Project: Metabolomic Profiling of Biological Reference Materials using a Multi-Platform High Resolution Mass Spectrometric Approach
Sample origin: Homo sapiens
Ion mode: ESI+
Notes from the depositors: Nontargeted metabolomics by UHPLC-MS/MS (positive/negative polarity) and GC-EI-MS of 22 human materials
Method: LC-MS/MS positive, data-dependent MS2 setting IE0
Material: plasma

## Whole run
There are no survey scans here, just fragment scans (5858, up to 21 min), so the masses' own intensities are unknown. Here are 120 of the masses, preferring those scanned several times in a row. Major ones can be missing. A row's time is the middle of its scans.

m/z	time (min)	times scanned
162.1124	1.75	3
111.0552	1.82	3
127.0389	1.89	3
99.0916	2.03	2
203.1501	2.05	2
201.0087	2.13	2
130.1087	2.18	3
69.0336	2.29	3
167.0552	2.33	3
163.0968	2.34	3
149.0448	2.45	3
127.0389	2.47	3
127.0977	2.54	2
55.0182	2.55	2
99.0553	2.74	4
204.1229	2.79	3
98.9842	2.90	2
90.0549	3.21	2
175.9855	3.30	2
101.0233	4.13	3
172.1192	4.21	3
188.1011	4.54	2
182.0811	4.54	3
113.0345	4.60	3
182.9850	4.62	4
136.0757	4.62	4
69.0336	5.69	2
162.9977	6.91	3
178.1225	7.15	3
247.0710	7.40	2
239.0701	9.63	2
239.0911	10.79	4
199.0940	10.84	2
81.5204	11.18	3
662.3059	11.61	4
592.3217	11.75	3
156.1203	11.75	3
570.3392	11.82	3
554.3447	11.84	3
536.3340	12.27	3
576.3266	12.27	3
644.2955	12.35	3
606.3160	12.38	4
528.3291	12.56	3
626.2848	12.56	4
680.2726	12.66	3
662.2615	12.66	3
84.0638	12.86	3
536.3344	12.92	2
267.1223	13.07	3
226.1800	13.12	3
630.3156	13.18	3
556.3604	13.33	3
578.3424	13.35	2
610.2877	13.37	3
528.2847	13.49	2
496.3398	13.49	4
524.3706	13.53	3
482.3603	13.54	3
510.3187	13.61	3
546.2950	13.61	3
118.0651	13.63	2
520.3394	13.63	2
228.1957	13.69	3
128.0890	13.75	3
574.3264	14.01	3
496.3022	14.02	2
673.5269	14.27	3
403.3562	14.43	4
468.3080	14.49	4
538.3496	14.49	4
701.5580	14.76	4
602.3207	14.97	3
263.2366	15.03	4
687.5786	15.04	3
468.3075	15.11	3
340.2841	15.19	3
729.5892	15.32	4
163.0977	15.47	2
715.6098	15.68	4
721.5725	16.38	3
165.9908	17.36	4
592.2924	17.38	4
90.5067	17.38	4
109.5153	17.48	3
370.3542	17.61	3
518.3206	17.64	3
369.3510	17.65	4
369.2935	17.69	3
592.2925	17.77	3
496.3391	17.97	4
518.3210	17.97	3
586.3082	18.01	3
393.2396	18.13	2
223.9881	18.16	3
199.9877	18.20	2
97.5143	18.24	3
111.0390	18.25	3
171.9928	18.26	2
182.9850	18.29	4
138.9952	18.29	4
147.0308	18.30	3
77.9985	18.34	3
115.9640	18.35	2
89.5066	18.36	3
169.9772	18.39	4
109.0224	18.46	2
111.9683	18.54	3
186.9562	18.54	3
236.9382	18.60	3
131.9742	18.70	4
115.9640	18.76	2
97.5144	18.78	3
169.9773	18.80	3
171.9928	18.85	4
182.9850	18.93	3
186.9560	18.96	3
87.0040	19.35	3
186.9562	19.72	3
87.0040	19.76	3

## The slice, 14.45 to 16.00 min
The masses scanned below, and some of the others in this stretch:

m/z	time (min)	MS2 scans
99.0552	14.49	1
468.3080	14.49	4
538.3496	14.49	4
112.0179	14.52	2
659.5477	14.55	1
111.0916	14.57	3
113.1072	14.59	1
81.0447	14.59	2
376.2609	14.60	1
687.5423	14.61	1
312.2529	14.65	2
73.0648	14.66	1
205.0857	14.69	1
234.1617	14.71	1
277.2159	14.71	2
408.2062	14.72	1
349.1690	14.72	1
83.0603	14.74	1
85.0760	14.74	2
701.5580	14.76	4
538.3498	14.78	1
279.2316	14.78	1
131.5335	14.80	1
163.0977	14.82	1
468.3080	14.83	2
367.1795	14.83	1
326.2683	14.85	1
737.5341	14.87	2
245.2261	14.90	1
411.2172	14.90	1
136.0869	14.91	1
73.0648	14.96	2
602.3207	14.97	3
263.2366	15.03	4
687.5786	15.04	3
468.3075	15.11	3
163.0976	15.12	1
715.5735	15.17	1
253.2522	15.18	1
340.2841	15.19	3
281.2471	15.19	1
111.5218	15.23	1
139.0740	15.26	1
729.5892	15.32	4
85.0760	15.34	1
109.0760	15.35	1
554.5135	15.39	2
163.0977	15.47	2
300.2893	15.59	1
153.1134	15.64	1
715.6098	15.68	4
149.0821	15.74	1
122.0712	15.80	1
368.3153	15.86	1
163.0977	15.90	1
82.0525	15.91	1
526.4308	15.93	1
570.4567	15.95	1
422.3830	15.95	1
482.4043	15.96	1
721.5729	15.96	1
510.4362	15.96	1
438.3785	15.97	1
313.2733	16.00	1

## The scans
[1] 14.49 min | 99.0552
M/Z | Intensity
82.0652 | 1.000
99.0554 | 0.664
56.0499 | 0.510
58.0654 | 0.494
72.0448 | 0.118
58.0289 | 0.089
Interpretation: Tentative composition C4H7N2O+.

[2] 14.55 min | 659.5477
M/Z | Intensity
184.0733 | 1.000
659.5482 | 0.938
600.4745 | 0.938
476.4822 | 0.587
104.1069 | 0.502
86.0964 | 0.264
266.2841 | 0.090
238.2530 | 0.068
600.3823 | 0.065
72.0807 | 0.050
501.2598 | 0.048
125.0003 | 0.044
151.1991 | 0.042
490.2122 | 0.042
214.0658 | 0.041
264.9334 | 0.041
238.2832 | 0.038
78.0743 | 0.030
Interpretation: Losses from the precursor: C3H9N to 600.4745. Candidate ion formulas, none certain: C37H76N2O5P+ 0.75. Top candidate: [M+H]+ of C37H75N2O5P. Under C37H76N2O5P+: assigned ions: 600.4745 C34H67NO5P+, 476.4822 C32H62NO+, 266.2841 C18H36N+, 238.2530 C16H32N+, 184.0733 C5H15NO4P+, 125.0003 C2H6O4P+, 104.1069 C5H14NO+, 86.0964 C5H12N+, 72.0807 C4H10N+.

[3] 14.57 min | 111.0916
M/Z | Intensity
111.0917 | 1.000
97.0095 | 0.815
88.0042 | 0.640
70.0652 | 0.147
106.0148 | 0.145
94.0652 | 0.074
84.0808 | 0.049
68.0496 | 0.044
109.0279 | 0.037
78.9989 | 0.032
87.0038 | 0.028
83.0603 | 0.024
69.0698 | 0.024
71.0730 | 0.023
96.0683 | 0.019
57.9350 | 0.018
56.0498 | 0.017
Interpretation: The ion is C6H11N2+. This scan alone may not settle the call. Some main peaks are unassigned, so the spectrum may be mixed.

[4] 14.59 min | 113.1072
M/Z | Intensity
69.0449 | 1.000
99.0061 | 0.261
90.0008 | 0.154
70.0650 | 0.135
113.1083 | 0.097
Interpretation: Likely formula C6H12N2 ([M+H]+, ion C6H13N2+). Confidence 0.88.
Fragment ions: m/z 69.0449 C3H5N2+; m/z 70.0650 C4H8N+; m/z 113.1083 C6H13N2+ (precursor)

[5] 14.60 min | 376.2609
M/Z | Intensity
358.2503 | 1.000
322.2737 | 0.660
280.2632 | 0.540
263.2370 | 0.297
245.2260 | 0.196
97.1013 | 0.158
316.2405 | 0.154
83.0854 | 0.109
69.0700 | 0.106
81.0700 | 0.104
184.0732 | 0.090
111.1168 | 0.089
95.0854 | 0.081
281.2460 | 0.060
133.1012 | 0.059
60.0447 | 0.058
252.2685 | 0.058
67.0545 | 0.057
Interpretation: Tentative composition C20H39ClNO3+. Confidence 0.54.
Fragment ions: m/z 60.0447 C2H6NO+; m/z 67.0545 C5H7+; m/z 69.0700 C5H9+; m/z 81.0700 C6H9+; m/z 83.0854 C6H11+; m/z 95.0854 C7H11+; m/z 97.1013 C7H13+; m/z 111.1168 C8H15+; m/z 133.1012 C10H13+; m/z 245.2260 C18H29+; m/z 252.2685 C17H34N+; m/z 263.2370 C18H31O+; m/z 280.2632 C18H34NO+; m/z 316.2405 C18H35ClNO+; m/z 322.2737 C20H36NO2+; m/z 358.2503 C20H37ClNO2+

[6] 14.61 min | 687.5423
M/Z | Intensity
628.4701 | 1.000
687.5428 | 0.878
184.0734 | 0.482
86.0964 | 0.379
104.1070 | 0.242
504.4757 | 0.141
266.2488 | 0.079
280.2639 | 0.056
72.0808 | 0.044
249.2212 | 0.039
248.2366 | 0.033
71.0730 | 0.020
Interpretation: Likely the lipid SM 33:2;O2 (C38H75N2O6P, [M+H]+). Confidence 0.90.
Fragment ions: m/z 72.0808 C4H10N+; m/z 86.0964 C5H12N+; m/z 104.1070 C5H14NO+; m/z 184.0734 C5H15NO4P+; m/z 266.2488 C17H32NO+; m/z 280.2639 C18H34NO+; m/z 504.4757 C33H62NO2+; m/z 628.4701 C35H67NO6P+; m/z 687.5428 C38H76N2O6P+ (precursor)

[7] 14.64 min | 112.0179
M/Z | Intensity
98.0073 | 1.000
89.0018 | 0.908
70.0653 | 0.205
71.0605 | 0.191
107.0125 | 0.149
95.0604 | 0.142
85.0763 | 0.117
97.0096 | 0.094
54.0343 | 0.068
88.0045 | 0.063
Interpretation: No annotation.

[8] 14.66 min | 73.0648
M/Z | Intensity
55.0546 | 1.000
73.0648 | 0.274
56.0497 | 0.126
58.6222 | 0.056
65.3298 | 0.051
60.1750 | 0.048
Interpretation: Likely formula C4H8O ([M+H]+, ion C4H9O+). Confidence 0.97.
Fragment ions: m/z 55.0546 C4H7+; m/z 73.0648 C4H9O+ (precursor)
Ranked candidates for C4H8O [M+H]+: Butanone, CCC(C)=O, p=0.16; 2-methylpropanal, CC(C)C=O, p=0.13; Tetrahydrofuran, C1CCOC1, p=0.07; 3-Buten-1-ol, C=CCCO, p=0.06; Cyclobutanol, OC1CCC1, p=0.03; something else, p=0.55

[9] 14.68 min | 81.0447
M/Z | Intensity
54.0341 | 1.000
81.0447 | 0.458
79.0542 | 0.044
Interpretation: Likely formula C4H4N2 ([M+H]+, ion C4H5N2+). This scan alone may not settle the call. Confidence 0.90.
Fragment ions: m/z 54.0341 C3H4N+; m/z 81.0447 C4H5N2+ (precursor)

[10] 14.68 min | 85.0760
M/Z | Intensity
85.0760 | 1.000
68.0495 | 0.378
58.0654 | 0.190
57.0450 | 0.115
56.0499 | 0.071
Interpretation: Likely formula C4H8N2 ([M+H]+, ion C4H9N2+). Confidence 0.70.
Fragment ions: m/z 56.0499 C3H6N+; m/z 57.0450 C2H5N2+; m/z 58.0654 C3H8N+; m/z 68.0495 C4H6N+; m/z 85.0760 C4H9N2+ (precursor)
Ranked candidates for C4H8N2 [M+H]+: 4-aminobutanenitrile, N#CCCCN, p=0.11; 2-methylpropane-1,3-diimine, CC(C=N)C=N, p=0.04; something else, p=0.85

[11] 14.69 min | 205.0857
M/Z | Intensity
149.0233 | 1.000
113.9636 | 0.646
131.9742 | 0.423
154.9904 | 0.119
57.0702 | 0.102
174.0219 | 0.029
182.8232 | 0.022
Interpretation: Likely Monobutyl phthalate, CCCCOC(=O)c1ccccc1C(=O)O (C12H14O4, [M+H-H2O]+). Some main peaks are unassigned, so the spectrum may be mixed.

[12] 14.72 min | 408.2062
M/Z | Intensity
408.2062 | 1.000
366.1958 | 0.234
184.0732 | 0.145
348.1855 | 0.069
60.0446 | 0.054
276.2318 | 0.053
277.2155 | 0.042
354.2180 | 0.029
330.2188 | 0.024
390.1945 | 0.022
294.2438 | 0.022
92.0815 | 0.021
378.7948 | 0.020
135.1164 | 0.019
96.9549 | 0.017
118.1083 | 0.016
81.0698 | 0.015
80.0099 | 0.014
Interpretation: Losses from the precursor: C2H2O to 366.1958, C2H4O2 to 348.1855. Fragments with one fitting formula: 135.1164 C10H15+, 81.0698 C6H9+, 60.0446 C2H6NO+.

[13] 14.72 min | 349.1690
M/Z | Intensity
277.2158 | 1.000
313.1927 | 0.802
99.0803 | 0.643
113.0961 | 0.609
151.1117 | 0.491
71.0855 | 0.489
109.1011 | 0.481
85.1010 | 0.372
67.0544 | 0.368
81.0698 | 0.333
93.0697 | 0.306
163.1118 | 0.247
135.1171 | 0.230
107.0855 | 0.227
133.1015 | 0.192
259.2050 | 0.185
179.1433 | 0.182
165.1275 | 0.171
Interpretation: Losses from the precursor: HCl to 313.1927. Fragments with one fitting formula: 165.1275 C11H17O+, 163.1118 C11H15O+, 151.1117 C10H15O+, 135.1171 C10H15+, 133.1015 C10H13+, 113.0961 C7H13O+, 109.1011 C8H13+, 107.0855 C8H11+, 99.0803 C6H11O+, 93.0697 C7H9+, 85.1010 C6H13+, 81.0698 C6H9+, 71.0855 C5H11+, 67.0544 C5H7+.

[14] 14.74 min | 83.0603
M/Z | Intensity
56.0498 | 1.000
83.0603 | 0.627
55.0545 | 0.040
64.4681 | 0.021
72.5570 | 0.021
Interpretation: Tentatively Fomepizole, Cc1cn[nH]c1 (C4H6N2, [M+H]+). Confidence 0.64. Likely class: Azoles. This scan alone may not settle the call.
Fragment ions: m/z 56.0498 C3H6N+; m/z 83.0603 C4H7N2+ (precursor)
Ranked candidates for C4H6N2 [M+H]+: Fomepizole, Cc1cn[nH]c1, p=0.64; 4-methylimidazole, Cc1cnc[nH]1, p=0.05; something else, p=0.31

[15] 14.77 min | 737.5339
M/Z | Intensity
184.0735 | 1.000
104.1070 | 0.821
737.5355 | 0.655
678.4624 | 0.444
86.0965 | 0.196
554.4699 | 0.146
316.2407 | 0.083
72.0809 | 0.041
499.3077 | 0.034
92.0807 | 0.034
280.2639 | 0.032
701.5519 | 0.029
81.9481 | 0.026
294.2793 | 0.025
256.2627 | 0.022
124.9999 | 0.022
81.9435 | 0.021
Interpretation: Losses from the precursor: C3H9N to 678.4624. Fragments with one fitting formula: 104.1070 C5H14NO+, 86.0965 C5H12N+. Possible markers: 104.1070 (choline).

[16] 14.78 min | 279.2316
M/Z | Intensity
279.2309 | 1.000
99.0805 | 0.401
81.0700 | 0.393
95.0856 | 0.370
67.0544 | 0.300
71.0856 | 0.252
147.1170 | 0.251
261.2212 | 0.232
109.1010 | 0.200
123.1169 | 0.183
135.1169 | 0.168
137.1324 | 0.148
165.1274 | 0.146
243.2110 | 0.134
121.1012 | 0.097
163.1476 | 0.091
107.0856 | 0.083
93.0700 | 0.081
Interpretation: The ion is C18H31O2+. Confidence 1.00. Likely class: Fatty Acyls.
Fragment ions: m/z 67.0544 C5H7+; m/z 71.0856 C5H11+; m/z 81.0700 C6H9+; m/z 93.0700 C7H9+; m/z 95.0856 C7H11+; m/z 99.0805 C6H11O+; m/z 107.0856 C8H11+; m/z 109.1010 C8H13+; m/z 121.1012 C9H13+; m/z 123.1169 C9H15+; m/z 135.1169 C10H15+; m/z 137.1324 C10H17+; m/z 147.1170 C11H15+; m/z 163.1476 C12H19+; m/z 165.1274 C11H17O+; m/z 243.2110 C18H27+; m/z 261.2212 C18H29O+; m/z 279.2309 C18H31O2+ (precursor)

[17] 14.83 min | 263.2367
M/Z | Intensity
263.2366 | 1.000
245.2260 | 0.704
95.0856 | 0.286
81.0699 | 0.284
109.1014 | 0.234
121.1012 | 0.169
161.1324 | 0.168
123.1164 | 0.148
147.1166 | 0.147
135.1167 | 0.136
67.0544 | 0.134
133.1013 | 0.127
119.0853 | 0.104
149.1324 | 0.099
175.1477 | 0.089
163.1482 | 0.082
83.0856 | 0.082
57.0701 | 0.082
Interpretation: The ion is C18H31O+. Confidence 1.00. Likely class: Fatty Acyls.
Fragment ions: m/z 57.0701 C4H9+; m/z 67.0544 C5H7+; m/z 81.0699 C6H9+; m/z 83.0856 C6H11+; m/z 95.0856 C7H11+; m/z 109.1014 C8H13+; m/z 119.0853 C9H11+; m/z 121.1012 C9H13+; m/z 123.1164 C9H15+; m/z 133.1013 C10H13+; m/z 135.1167 C10H15+; m/z 147.1166 C11H15+; m/z 149.1324 C11H17+; m/z 161.1324 C12H17+; m/z 163.1482 C12H19+; m/z 175.1477 C13H19+; m/z 245.2260 C18H29+; m/z 263.2366 C18H31O+ (precursor)

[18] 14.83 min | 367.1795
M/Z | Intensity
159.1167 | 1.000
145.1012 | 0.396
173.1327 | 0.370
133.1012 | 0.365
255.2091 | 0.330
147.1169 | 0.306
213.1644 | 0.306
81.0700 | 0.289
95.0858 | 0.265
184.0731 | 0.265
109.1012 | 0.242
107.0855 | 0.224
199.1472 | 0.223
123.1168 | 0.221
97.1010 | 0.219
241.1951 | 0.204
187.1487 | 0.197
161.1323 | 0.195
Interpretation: Fragments with one fitting formula: 173.1327 C13H17+, 161.1323 C12H17+, 159.1167 C12H15+, 147.1169 C11H15+, 145.1012 C11H13+, 133.1012 C10H13+, 123.1168 C9H15+, 109.1012 C8H13+, 107.0855 C8H11+, 97.1010 C7H13+, 95.0858 C7H11+, 81.0700 C6H9+. Candidate ion formulas, none certain: C21H29NaO2P+ 0.18.

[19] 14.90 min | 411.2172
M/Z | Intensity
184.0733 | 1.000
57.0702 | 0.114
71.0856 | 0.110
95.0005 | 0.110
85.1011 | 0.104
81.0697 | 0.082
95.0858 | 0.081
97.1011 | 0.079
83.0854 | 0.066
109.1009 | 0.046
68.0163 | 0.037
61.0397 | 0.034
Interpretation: Fragments with one fitting formula: 97.1011 C7H13+, 95.0858 C7H11+, 85.1011 C6H13+, 83.0854 C6H11+, 81.0697 C6H9+, 71.0856 C5H11+, 57.0702 C4H9+.

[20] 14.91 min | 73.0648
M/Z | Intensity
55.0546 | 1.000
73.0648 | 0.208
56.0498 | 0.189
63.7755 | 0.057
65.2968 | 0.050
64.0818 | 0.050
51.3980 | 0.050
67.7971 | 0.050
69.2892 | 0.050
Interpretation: Likely formula C4H8O ([M+H]+, ion C4H9O+). Confidence 0.84. Likely class: Organooxygen compounds.
Fragment ions: m/z 55.0546 C4H7+; m/z 73.0648 C4H9O+ (precursor)
Ranked candidates for C4H8O [M+H]+: 2-methylpropanal, CC(C)C=O, p=0.37; Butanone, CCC(C)=O, p=0.13; Butanal, CCCC=O, p=0.07; something else, p=0.43

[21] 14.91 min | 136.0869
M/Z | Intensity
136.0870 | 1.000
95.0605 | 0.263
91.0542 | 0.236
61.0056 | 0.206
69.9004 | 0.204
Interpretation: The ion is C7H10N3+.

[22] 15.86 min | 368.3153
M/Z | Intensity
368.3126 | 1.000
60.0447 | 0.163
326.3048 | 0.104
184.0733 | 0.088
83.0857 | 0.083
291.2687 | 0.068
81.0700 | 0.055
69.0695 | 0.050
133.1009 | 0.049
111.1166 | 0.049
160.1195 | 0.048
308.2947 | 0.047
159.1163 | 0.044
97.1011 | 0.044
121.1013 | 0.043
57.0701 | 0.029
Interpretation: Losses from the precursor: C2H2O to 326.3048, C2H4O2 to 308.2947. Fragments with one fitting formula: 159.1163 C12H15+, 133.1009 C10H13+, 121.1013 C9H13+, 111.1166 C8H15+, 97.1011 C7H13+, 83.0857 C6H11+, 81.0700 C6H9+, 69.0695 C5H9+, 60.0447 C2H6NO+, 57.0701 C4H9+.

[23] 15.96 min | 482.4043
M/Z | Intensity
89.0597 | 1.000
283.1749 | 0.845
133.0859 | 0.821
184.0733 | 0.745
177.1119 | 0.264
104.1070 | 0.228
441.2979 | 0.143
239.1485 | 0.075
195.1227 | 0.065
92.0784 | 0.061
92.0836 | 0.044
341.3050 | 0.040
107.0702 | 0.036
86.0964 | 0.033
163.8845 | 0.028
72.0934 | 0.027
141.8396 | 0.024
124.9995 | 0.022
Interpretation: Fragments with one fitting formula: 133.0859 C6H13O3+, 104.1070 C5H14NO+, 89.0597 C4H9O2+. Possible markers: 133.0859 (polyethylene glycol unit), 104.1070 (choline), 89.0597 (polyethylene glycol unit).

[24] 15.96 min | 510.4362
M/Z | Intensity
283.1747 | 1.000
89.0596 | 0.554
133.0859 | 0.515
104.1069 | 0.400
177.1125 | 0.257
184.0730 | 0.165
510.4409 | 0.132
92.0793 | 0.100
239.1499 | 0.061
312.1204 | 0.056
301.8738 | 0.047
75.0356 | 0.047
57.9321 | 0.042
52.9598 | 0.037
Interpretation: Tentative composition C27H60NO7+. The call may need more than this one scan. Confidence 0.74.
Fragment ions: m/z 283.1747 C12H27O7+; m/z 510.4409 C27H60NO7+ (precursor)

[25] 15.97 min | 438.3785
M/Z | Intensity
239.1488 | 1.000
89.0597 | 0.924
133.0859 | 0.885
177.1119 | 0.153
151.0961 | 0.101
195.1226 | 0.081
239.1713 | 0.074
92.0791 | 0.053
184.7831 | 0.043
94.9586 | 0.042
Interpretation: Likely formula C23H48O6 ([M+NH4]+, ion C23H52NO6+). Confidence 0.88. Likely class: Organooxygen compounds.
Fragment ions: m/z 151.0961 C6H15O4+; m/z 195.1226 C8H19O5+; m/z 239.1488 C10H23O6+
Ranked candidates for C23H48O6 [M+NH4]+: 2-[2-[2-[2-(2-tridecoxyethoxy)ethoxy]ethoxy]ethoxy]ethanol, CCCCCCCCCCCCCOCCOCCOCCOCCOCCO, p=0.20; CCCCCCCCCCCC(C)OCCOCCOCCOCCOCCO (in silico), p=0.11; something else, p=0.69

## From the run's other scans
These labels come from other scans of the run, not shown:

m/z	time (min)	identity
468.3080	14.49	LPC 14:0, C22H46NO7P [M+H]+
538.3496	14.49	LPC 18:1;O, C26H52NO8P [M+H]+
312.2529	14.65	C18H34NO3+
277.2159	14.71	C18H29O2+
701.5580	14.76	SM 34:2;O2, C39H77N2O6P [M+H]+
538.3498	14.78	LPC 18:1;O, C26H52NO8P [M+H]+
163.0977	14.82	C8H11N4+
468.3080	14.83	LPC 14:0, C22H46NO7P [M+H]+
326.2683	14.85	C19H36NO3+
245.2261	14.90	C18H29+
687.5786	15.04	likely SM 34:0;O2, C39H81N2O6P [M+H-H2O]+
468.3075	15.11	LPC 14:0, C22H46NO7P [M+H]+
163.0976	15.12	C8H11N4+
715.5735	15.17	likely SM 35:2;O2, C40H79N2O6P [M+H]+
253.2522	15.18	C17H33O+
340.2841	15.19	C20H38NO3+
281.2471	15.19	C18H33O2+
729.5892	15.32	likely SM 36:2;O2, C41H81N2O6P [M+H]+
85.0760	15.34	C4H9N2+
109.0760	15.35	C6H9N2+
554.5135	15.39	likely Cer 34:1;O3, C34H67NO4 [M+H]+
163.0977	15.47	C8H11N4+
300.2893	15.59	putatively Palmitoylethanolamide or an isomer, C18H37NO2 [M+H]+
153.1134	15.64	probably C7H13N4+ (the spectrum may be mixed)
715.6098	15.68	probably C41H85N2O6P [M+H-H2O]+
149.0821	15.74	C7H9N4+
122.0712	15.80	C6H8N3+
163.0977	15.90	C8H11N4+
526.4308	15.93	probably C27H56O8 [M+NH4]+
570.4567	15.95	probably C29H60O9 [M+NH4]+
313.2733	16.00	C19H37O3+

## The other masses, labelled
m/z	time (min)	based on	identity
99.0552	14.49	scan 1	tentatively C4H7N2O+
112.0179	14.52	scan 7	unassigned
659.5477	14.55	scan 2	unassigned
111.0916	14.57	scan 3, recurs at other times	probably C6H11N2+ (the spectrum may be mixed) (perhaps background, or a peak's tail)
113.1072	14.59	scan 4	probably C6H12N2 [M+H]+
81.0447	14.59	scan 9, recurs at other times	probably C4H4N2 [M+H]+ (perhaps background, or a peak's tail)
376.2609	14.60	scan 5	tentatively C20H39ClNO3+
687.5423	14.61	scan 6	likely SM 33:2;O2, C38H75N2O6P [M+H]+
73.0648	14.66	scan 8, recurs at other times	probably C4H8O [M+H]+ (perhaps background, or a peak's tail)
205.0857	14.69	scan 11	likely Monobutyl phthalate, C12H14O4 [M+H-H2O]+ (the spectrum may be mixed), usually a lab contaminant
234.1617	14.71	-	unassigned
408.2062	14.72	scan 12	unassigned
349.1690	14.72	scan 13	unassigned
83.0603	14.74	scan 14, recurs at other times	tentatively Fomepizole, C4H6N2 [M+H]+ (perhaps background, or a peak's tail)
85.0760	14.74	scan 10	probably C4H8N2 [M+H]+
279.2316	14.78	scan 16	C18H31O2+
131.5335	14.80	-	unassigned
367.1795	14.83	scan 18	unassigned
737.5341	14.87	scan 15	unassigned
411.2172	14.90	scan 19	unassigned
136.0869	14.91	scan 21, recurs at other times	probably C7H10N3+ (perhaps background, or a peak's tail)
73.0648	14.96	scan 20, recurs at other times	probably C4H8O [M+H]+ (perhaps background, or a peak's tail)
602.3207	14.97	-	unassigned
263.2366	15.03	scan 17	C18H31O+
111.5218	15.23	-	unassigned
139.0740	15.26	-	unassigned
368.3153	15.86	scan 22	unassigned
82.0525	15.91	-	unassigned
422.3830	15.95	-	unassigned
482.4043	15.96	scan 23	unassigned
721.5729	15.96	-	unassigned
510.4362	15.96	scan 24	tentatively C27H60NO7+
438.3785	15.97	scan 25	probably C23H48O6 [M+NH4]+